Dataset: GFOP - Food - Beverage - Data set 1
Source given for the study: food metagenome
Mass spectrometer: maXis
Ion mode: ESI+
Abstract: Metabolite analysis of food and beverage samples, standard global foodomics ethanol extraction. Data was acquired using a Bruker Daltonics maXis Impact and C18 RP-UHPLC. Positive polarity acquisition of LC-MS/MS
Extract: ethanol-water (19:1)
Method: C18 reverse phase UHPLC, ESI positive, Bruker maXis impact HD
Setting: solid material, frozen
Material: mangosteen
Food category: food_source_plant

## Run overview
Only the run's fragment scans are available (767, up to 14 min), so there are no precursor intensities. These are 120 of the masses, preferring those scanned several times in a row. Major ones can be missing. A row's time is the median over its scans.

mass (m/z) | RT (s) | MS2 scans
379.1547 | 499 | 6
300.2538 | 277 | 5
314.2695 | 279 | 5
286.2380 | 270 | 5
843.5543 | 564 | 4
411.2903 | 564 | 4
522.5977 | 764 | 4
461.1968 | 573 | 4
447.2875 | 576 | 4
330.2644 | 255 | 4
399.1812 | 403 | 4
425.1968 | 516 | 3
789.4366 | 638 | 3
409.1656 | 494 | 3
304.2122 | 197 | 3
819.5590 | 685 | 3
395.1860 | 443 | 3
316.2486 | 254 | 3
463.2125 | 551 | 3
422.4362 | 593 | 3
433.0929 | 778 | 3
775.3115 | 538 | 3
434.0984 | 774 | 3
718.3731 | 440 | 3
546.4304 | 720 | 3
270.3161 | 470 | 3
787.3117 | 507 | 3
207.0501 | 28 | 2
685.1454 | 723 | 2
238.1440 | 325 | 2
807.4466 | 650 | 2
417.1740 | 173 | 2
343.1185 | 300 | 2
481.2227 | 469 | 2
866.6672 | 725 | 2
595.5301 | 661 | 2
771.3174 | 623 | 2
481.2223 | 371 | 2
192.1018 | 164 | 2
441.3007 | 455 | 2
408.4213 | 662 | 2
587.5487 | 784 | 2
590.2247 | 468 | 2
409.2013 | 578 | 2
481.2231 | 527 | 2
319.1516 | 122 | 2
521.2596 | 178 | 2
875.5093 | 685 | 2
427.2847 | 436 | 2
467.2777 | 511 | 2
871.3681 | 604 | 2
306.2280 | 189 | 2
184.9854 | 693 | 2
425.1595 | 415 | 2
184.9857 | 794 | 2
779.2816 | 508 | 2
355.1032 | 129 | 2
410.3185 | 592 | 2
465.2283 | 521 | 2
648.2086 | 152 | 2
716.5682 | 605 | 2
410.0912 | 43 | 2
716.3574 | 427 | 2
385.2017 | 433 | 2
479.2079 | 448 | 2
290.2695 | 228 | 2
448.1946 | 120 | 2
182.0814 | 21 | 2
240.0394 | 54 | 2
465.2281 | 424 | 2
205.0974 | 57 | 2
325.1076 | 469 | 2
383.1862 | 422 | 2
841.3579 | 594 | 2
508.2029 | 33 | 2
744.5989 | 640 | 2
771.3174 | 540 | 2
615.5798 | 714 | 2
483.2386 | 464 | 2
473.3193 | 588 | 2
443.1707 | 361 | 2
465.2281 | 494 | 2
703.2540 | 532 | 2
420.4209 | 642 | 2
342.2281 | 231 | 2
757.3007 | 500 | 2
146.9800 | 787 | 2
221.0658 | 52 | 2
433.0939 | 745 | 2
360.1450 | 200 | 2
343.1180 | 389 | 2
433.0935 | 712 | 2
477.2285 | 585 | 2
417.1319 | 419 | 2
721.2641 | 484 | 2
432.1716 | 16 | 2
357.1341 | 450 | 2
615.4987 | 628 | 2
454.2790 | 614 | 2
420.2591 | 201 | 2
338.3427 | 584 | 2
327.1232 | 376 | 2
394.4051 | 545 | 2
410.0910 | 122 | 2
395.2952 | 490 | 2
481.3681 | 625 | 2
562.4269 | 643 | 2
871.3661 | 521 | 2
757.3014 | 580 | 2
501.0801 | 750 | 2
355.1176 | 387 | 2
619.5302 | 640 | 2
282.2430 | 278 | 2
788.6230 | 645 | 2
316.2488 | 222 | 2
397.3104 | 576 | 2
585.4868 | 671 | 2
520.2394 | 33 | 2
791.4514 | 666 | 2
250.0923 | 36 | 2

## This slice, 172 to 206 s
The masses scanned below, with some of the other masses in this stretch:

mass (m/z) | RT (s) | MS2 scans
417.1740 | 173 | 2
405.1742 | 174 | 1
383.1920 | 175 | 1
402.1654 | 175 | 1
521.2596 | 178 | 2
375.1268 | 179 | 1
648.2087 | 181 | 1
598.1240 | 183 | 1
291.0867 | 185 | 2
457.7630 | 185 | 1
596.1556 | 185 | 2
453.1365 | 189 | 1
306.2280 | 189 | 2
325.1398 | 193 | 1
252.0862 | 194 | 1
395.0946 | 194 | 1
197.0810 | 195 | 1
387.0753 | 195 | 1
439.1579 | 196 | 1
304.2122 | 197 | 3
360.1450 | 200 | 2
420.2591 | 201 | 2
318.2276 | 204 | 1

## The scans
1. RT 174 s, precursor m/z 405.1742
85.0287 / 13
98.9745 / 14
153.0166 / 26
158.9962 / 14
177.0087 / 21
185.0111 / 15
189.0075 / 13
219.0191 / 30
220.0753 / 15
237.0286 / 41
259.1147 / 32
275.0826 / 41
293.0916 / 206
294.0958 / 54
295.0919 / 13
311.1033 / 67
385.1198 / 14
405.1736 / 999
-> The ion is C16H30NaO10+. This ion alone may not settle the call.

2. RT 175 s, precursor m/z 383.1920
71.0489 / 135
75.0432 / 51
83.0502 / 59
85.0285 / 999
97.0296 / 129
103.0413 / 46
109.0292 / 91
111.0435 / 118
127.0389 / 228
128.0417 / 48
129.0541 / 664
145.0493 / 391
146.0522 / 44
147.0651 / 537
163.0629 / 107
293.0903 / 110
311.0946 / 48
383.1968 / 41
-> Likely formula C16H30O10 ([M+H]+, ion C16H31O10+). Confidence 0.97.
Peak formulas, by exact mass: 71.0489 C4H7O+; 75.0432 C3H7O2+; 85.0285 C4H5O2+; 109.0292 C6H5O2+; 111.0435 C6H7O2+; 127.0389 C6H7O3+; 129.0541 C6H9O3+; 145.0493 C6H9O4+; 147.0651 C6H11O4+

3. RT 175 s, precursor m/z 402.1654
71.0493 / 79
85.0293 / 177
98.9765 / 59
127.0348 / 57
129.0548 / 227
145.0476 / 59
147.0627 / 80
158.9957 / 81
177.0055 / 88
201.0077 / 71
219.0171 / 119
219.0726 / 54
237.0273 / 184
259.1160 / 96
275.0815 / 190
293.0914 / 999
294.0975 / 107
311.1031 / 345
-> Small ions: 129.0548 C6H9O3+, 71.0493 C4H7O+. No formula scored well. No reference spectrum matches.

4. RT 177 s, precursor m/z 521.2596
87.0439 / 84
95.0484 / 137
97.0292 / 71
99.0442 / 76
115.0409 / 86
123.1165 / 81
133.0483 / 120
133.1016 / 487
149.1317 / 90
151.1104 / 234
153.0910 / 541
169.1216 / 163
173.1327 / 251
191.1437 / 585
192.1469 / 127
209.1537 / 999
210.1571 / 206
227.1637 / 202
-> Likely formula C24H40O12 ([M+H]+, ion C24H41O12+). Confidence 0.96.
Peak formulas, by exact mass: 87.0439 C4H7O2+; 95.0484 C6H7O+; 97.0292 C5H5O2+; 99.0442 C5H7O2+; 123.1165 C9H15+; 133.1016 C10H13+; 149.1317 C11H17+; 153.0910 C9H13O2+; 169.1216 C10H17O2+; 173.1327 C13H17+; 191.1437 C13H19O+; 209.1537 C13H21O2+; 227.1637 C13H23O3+

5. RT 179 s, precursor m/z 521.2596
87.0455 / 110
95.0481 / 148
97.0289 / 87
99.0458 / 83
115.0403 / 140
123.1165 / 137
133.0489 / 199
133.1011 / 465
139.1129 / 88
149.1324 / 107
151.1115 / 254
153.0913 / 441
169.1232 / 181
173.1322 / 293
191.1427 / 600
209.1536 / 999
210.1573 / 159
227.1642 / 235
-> The ion is C24H41O12+. Confidence 1.00.
Peak formulas, by exact mass: 97.0289 C5H5O2+; 123.1165 C9H15+; 133.0489 C5H9O4+; 133.1011 C10H13+; 149.1324 C11H17+; 151.1115 C10H15O+; 153.0913 C9H13O2+; 169.1232 C10H17O2+; 173.1322 C13H17+; 191.1427 C13H19O+; 209.1536 C13H21O2+; 227.1642 C13H23O3+

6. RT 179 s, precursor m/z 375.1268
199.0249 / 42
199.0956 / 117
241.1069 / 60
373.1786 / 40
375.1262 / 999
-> Best ion formula, uncertain: C14H24NaO10+. Confidence 0.62.
Peak formulas, by exact mass: 199.0956 C10H15O4+; 241.1069 C12H17O5+; 375.1262 precursor

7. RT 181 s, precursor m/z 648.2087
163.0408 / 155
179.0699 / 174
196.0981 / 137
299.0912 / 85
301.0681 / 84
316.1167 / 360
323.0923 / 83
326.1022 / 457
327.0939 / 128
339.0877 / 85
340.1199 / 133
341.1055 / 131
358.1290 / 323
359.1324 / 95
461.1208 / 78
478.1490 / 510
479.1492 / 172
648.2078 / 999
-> Likely formula C34H33NO12 ([M+H]+, ion C34H34NO12+). Confidence 0.91.
Peak formulas, by exact mass: 179.0699 C10H11O3+; 299.0912 C17H15O5+; 316.1167 C17H18NO5+; 323.0923 C19H15O5+; 326.1022 C18H16NO5+; 327.0939 C14H17NO8+•; 339.0877 C19H15O6+; 341.1055 C22H15NO3+•; 358.1290 C19H20NO6+; 478.1490 C26H24NO8+; 479.1492 C30H23O6+; 648.2078 precursor

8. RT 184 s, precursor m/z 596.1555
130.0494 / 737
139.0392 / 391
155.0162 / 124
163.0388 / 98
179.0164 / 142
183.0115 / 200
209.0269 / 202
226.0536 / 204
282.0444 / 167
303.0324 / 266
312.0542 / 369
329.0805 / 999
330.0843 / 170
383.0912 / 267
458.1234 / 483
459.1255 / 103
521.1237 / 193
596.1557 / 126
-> Likely formula C25H29N3O12S ([M+H]+, ion C25H30N3O12S+). Confidence 0.97. Class: Carboxylic acids and derivatives.
Candidates for C25H29N3O12S [M+H]+, with the chance of each: NC(CCC(=O)NC(CSc1cc(C2Oc3cc(O)cc(O)c3CC2O)cc(O)c1O)C(=O)NCC(=O)O)C(=O)O (in silico) 0.08; NC(CCC(=O)NC(CSc1c(C2Oc3cc(O)cc(O)c3CC2O)ccc(O)c1O)C(=O)NCC(=O)O)C(=O)O (in silico) 0.07; other 0.85
Peak formulas, by exact mass: 130.0494 C5H8NO3+; 139.0392 C7H7O3+; 155.0162 C7H7O2S+; 163.0388 C9H7O3+; 179.0164 C9H7O2S+; 183.0115 C8H7O3S+; 209.0269 C10H9O3S+; 226.0536 C10H12NO3S+; 282.0444 C8H12NO10+; 303.0324 C15H11O5S+; 312.0542 C13H14NO6S+; 329.0805 C13H17N2O6S+; 458.1234 C18H24N3O9S+; 521.1237 C23H25N2O10S+ loss of C2H5NO2; 596.1557 precursor

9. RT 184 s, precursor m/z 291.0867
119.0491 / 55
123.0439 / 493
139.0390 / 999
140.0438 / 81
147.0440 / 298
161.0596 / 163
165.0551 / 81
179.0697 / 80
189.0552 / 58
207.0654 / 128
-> [M+H]+ of epicatechin (C15H14O6); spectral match. Oc1cc(O)cc2c1CC(O)C(c1ccc(O)c(O)c1)O2 Could also be 3`,4,4`,5,7-Pentahydroxyflavan (Oc1cc(O)c2c(c1)OC(c1ccc(O)c(O)c1)CC2O).
Peak formulas, by exact mass: 119.0491 C8H7O+; 123.0439 C7H7O2+; 139.0390 C7H7O3+; 147.0440 C9H7O2+; 161.0596 C10H9O2+; 165.0551 C9H9O3+; 179.0697 C10H11O3+; 189.0552 C11H9O3+; 207.0654 C11H11O4+ loss of C4H4O2

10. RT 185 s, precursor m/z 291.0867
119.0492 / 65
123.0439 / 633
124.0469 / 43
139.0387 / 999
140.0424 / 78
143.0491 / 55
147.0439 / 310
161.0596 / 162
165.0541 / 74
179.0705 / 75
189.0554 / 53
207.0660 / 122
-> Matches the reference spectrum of epicatechin. Formula C15H14O6, ion [M+H]+, structure c1(O)cc(O)c2c(c1)OC(c1ccc(O)c(O)c1)C(O)C2. The isomer 3`,4,4`,5,7-Pentahydroxyflavan (Oc1cc(O)c2c(c1)OC(c1ccc(O)c(O)c1)CC2O) fits about as well.
Peak formulas, by exact mass: 119.0492 C8H7O+; 123.0439 C7H7O2+; 139.0387 C7H7O3+; 143.0491 C10H7O+; 147.0439 C9H7O2+; 161.0596 C10H9O2+; 165.0541 C9H9O3+; 179.0705 C10H11O3+; 189.0554 C11H9O3+; 207.0660 C11H11O4+ loss of C4H4O2

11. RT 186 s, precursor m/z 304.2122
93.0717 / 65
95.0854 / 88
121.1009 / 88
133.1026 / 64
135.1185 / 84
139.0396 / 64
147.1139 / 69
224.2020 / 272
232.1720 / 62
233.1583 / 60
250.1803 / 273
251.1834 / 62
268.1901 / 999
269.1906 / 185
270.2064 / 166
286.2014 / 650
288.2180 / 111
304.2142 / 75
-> Best ion formula, uncertain: C15H30NO5+. Confidence 0.80.
Peak formulas, by exact mass: 95.0854 C7H11+; 121.1009 C9H13+; 139.0396 C7H7O3+; 250.1803 C15H24NO2+ loss of 3 H2O; 268.1901 C15H26NO3+ loss of 2 H2O; 286.2014 C15H28NO4+ loss of H2O; 304.2142 precursor

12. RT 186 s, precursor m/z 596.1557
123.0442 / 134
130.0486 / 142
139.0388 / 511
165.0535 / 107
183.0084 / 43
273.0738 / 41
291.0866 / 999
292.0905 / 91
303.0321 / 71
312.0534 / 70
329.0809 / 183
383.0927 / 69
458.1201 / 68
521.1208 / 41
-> Best ion formula, uncertain: C25H30N3O12S+. Confidence 0.67.
Peak formulas, by exact mass: 123.0442 C7H7O2+; 139.0388 C7H7O3+; 165.0535 C7H7N3O2+•; 273.0738 C19H13S+; 303.0321 C15H11O5S+; 312.0534 C13H14NO6S+; 329.0809 C13H17N2O6S+; 458.1201 C21H20N3O9+; 521.1208 C23H25N2O10S+ loss of C2H5NO2

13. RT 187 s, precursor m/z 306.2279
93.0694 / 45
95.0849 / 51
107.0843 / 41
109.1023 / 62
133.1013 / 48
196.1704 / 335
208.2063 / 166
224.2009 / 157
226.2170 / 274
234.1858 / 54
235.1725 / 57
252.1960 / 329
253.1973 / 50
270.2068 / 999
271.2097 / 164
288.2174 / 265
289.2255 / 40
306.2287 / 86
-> Likely formula C15H31NO5 ([M+H]+, ion C15H32NO5+). Confidence 0.94.
Peak formulas, by exact mass: 93.0694 C7H9+; 95.0849 C7H11+; 133.1013 C10H13+; 196.1704 C12H22NO+; 208.2063 C14H26N+; 224.2009 C14H26NO+; 226.2170 C14H28NO+ loss of CH4O4; 234.1858 C15H24NO+; 252.1960 C15H26NO2+ loss of 3 H2O; 270.2068 C15H28NO3+ loss of 2 H2O; 288.2174 C15H30NO4+ loss of H2O; 306.2287 precursor

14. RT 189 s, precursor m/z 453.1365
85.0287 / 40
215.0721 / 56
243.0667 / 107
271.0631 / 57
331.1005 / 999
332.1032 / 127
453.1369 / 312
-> Best ion formula, uncertain: C19H26NaO11+. This scan alone may not settle the call. Confidence 0.77.
Candidates for C19H26O11 [M+Na]+, with the chance of each: OCC1OC(OC2OC3COC(c4ccccc4)OC3C(O)C2O)C(O)C(O)C1O 0.10; OCC1OC(CO)(OC2OC3COC(c4ccccc4)OC3C(O)C2O)C(O)C1O (in silico) 0.05; OCC1OC(O)C(O)C(O)C1OC1OC2COC(c3ccccc3)OC2C(O)C1O 0.04; other 0.81
Peak formulas, by exact mass: 85.0287 C4H5O2+; 331.1005 C12H20NaO9+; 453.1369 precursor

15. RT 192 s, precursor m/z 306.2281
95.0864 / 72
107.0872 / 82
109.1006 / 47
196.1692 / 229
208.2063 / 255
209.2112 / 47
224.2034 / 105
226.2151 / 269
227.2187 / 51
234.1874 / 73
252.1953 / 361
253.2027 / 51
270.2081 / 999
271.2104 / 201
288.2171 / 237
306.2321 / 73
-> Mass differences fit H2O to 288.2171, 3 H2O to 252.1953. No formula scored well. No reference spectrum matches.

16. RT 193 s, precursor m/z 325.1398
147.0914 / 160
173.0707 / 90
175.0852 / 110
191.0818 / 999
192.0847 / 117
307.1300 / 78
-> [M+H]+ of C15H20N2O6, probably Quinoxalinedione + 2Methyl +, Cc1cc2[nH]c(=O)c(=O)n(CC(O)C(O)C(O)CO)c2cc1C. Confidence 0.78.
Candidates for C15H20N2O6 [M+H]+, with the chance of each: Quinoxalinedione + 2Methyl +, Cc1cc2[nH]c(=O)c(=O)n(CC(O)C(O)C(O)CO)c2cc1C 0.78; Cc1cc2[nH]c(=O)c(=O)[nH]c2c(CC(O)C(O)C(O)CO)c1C 0.05; other 0.17
Peak formulas, by exact mass: 147.0914 C9H11N2+; 173.0707 C10H9N2O+; 191.0818 C10H11N2O2+ (piece *n1c(=O)c(=O)[nH]c2cc(C)c(C)cc21); 307.1300 C15H19N2O5+ loss of H2O

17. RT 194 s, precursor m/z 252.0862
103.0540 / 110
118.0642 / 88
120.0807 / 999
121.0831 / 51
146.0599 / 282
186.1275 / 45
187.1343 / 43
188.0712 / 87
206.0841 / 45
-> [M+H]+ of C12H13NO5; best candidate, uncertain: n-carboxyacetyl-d-phenylalanine, O=C(O)CC(=O)NC(Cc1ccccc1)C(=O)O. Confidence 0.52.
Candidates for C12H13NO5 [M+H]+, with the chance of each: n-carboxyacetyl-d-phenylalanine, O=C(O)CC(=O)NC(Cc1ccccc1)C(=O)O 0.52; other 0.48
Peak formulas, by exact mass: 103.0540 C8H7+; 118.0642 C8H8N+; 120.0807 C8H10N+; 146.0599 C9H8NO+; 188.0712 C11H10NO2+ loss of CH2O2 + H2O

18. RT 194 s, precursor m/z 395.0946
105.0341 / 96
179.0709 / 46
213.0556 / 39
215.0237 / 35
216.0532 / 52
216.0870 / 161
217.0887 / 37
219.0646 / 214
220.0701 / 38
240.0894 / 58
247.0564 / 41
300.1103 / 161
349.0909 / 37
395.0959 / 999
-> The ion is C16H20NaO10+. This scan alone may not settle the call.

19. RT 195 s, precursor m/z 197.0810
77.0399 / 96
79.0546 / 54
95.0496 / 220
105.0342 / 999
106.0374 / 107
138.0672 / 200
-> Likely formula C10H12O4 ([M+H]+, ion C10H13O4+). Confidence 0.99.
Candidates for C10H12O4 [M+H]+, with the chance of each: 2,3-dihydroxypropyl benzoate, O=C(OCC(O)CO)c1ccccc1 0.30; 1,3-dihydroxypropan-2-yl benzoate, O=C(OC(CO)CO)c1ccccc1 0.05; other 0.65
Peak formulas, by exact mass: 79.0546 C6H7+; 95.0496 C6H7O+; 105.0342 C7H5O+ loss of C3H8O3; 138.0672 C8H10O2+•

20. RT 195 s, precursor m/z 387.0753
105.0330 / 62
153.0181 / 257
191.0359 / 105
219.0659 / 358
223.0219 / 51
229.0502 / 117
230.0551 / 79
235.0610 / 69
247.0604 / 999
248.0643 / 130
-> Best ion formula, uncertain: C16H19O9S+. Confidence 0.59.
Peak formulas, by exact mass: 105.0330 C7H5O+; 153.0181 C7H5O4+; 219.0659 C12H11O4+; 229.0502 C13H9O4+; 235.0610 C12H11O5+; 247.0604 C13H11O5+

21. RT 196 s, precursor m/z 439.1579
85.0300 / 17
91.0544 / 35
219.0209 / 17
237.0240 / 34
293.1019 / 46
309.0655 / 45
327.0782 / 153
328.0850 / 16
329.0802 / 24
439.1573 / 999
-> The ion is C19H28NaO10+. This scan alone may not settle the call.

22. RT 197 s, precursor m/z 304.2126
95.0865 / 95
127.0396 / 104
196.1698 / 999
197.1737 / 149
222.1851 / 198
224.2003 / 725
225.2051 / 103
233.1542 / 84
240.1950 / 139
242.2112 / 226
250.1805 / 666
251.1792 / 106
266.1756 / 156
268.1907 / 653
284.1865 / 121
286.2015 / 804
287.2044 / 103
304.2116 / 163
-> Likely formula C15H29NO5 ([M+H]+, ion C15H30NO5+). Confidence 0.92.
Peak formulas, by exact mass: 127.0396 C6H7O3+; 196.1698 C12H22NO+; 222.1851 C14H24NO+; 224.2003 C14H26NO+ loss of CH4O4; 233.1542 C15H21O2+; 240.1950 C14H26NO2+ loss of CH2O2 + H2O; 242.2112 C14H28NO2+ loss of CH2O3; 250.1805 C15H24NO2+ loss of 3 H2O; 268.1907 C15H26NO3+ loss of 2 H2O; 286.2015 C15H28NO4+ loss of H2O; 304.2116 precursor

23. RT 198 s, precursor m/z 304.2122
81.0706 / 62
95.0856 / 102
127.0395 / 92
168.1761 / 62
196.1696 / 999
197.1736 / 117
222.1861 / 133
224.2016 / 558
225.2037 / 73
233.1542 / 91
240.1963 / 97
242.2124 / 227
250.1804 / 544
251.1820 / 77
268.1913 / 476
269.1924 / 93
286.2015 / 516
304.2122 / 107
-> Likely formula C15H29NO5 ([M+H]+, ion C15H30NO5+). Confidence 0.92.
Peak formulas, by exact mass: 81.0706 C6H9+; 95.0856 C7H11+; 127.0395 C6H7O3+; 196.1696 C12H22NO+; 222.1861 C14H24NO+; 224.2016 C14H26NO+ loss of CH4O4; 233.1542 C15H21O2+; 240.1963 C14H26NO2+ loss of CH2O2 + H2O; 242.2124 C14H28NO2+ loss of CH2O3; 250.1804 C15H24NO2+ loss of 3 H2O; 268.1913 C15H26NO3+ loss of 2 H2O; 286.2015 C15H28NO4+ loss of H2O; 304.2122 precursor

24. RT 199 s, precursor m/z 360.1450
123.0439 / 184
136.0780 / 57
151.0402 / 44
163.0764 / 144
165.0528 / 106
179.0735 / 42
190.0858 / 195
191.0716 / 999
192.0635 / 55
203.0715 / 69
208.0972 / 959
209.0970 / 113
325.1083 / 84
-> Likely formula C19H21NO6 ([M+H]+, ion C19H22NO6+). Confidence 0.96.
Candidates for C19H21NO6 [M+H]+, with the chance of each: Oc1ccc(C2Oc3cc(O)c(C4CCCN4)c(O)c3CC2O)cc1O (in silico) 0.12; Oc1ccc(C2Oc3c(c(O)cc(O)c3C3CCCN3)CC2O)cc1O (in silico) 0.03; other 0.85
Peak formulas, by exact mass: 123.0439 C7H7O2+; 190.0858 C11H12NO2+; 208.0972 C11H14NO3+; 209.0970 C15H13O+; 325.1083 C19H17O5+ loss of H2O + NH3

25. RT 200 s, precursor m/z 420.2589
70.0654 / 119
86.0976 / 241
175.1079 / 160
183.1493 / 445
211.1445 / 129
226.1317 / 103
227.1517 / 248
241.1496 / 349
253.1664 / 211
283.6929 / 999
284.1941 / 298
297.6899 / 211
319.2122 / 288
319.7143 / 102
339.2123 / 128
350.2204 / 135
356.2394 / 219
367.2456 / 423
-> Small ions: 70.0654 C4H8N+. No formula scored well. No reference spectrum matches.

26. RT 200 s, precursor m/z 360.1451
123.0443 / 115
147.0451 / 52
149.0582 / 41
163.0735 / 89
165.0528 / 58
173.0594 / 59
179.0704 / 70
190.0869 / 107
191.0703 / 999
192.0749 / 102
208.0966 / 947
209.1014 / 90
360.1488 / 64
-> Likely formula C19H21NO6 ([M+H]+, ion C19H22NO6+). Confidence 0.97.
Candidates for C19H21NO6 [M+H]+, with the chance of each: Oc1ccc(C2Oc3cc(O)c(C4CCCN4)c(O)c3CC2O)cc1O (in silico) 0.12; Oc1ccc(C2Oc3c(c(O)cc(O)c3C3CCCN3)CC2O)cc1O (in silico) 0.03; other 0.85
Peak formulas, by exact mass: 123.0443 C7H7O2+; 173.0594 C11H9O2+; 179.0704 C10H11O3+; 190.0869 C11H12NO2+; 191.0703 C11H11O3+; 208.0966 C11H14NO3+

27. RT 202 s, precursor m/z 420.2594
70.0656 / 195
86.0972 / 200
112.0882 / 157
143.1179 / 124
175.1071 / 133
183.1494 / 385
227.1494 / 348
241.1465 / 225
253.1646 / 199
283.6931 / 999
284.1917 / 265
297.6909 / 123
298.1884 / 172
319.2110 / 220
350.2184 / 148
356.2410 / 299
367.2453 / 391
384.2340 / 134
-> Small ions: 143.1179 C7H15N2O+, 70.0656 C4H8N+. Often a marker: 70.0656 (proline immonium); isomers are possible. No formula scored well. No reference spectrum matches.

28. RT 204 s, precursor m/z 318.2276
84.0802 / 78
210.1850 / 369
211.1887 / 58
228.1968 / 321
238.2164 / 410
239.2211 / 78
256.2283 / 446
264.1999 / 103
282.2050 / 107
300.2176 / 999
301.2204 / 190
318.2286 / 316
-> Likely formula C16H31NO5 ([M+H]+, ion C16H32NO5+). Confidence 0.86.
Peak formulas, by exact mass: 84.0802 C5H10N+; 210.1850 C13H24NO+; 228.1968 C13H26NO2+ loss of C3H6O3; 238.2164 C15H28NO+ loss of CH4O4; 300.2176 C16H30NO4+ loss of H2O; 318.2286 precursor

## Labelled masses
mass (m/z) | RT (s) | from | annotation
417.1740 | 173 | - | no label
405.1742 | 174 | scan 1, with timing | probably [M+Na]+ of the molecule that gives 383.1920 (C16H30O10)
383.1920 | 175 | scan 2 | probably C16H30O10 [M+H]+
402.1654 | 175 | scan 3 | no label
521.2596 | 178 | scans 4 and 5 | probably C24H40O12 [M+H]+
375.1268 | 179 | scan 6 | tentatively C14H24NaO10+
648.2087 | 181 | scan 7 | probably C34H33NO12 [M+H]+
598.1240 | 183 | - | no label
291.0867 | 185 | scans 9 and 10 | putatively epicatechin or an isomer, C15H14O6 [M+H]+
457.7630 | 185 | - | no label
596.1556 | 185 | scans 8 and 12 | probably C25H29N3O12S [M+H]+
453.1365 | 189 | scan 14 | tentatively C19H26NaO11+
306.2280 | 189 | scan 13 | probably C15H31NO5 [M+H]+
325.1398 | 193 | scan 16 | likely Quinoxalinedione + 2Methyl +, C15H20N2O6 [M+H]+
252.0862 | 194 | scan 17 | tentatively n-carboxyacetyl-d-phenylalanine, C12H13NO5 [M+H]+
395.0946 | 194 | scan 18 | probably C16H20NaO10+
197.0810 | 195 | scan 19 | probably C10H12O4 [M+H]+
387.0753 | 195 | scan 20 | tentatively C16H19O9S+
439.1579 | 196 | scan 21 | probably C19H28NaO10+
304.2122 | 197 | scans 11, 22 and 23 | probably C15H29NO5 [M+H]+
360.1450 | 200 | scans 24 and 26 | probably C19H21NO6 [M+H]+
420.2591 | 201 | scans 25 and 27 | no label
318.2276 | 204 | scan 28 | probably C16H31NO5 [M+H]+

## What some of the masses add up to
- At 175 s, 2 masses probably come from one molecule, C16H30O10: 383.1920 [M+H]+ and 405.1742 [M+Na]+.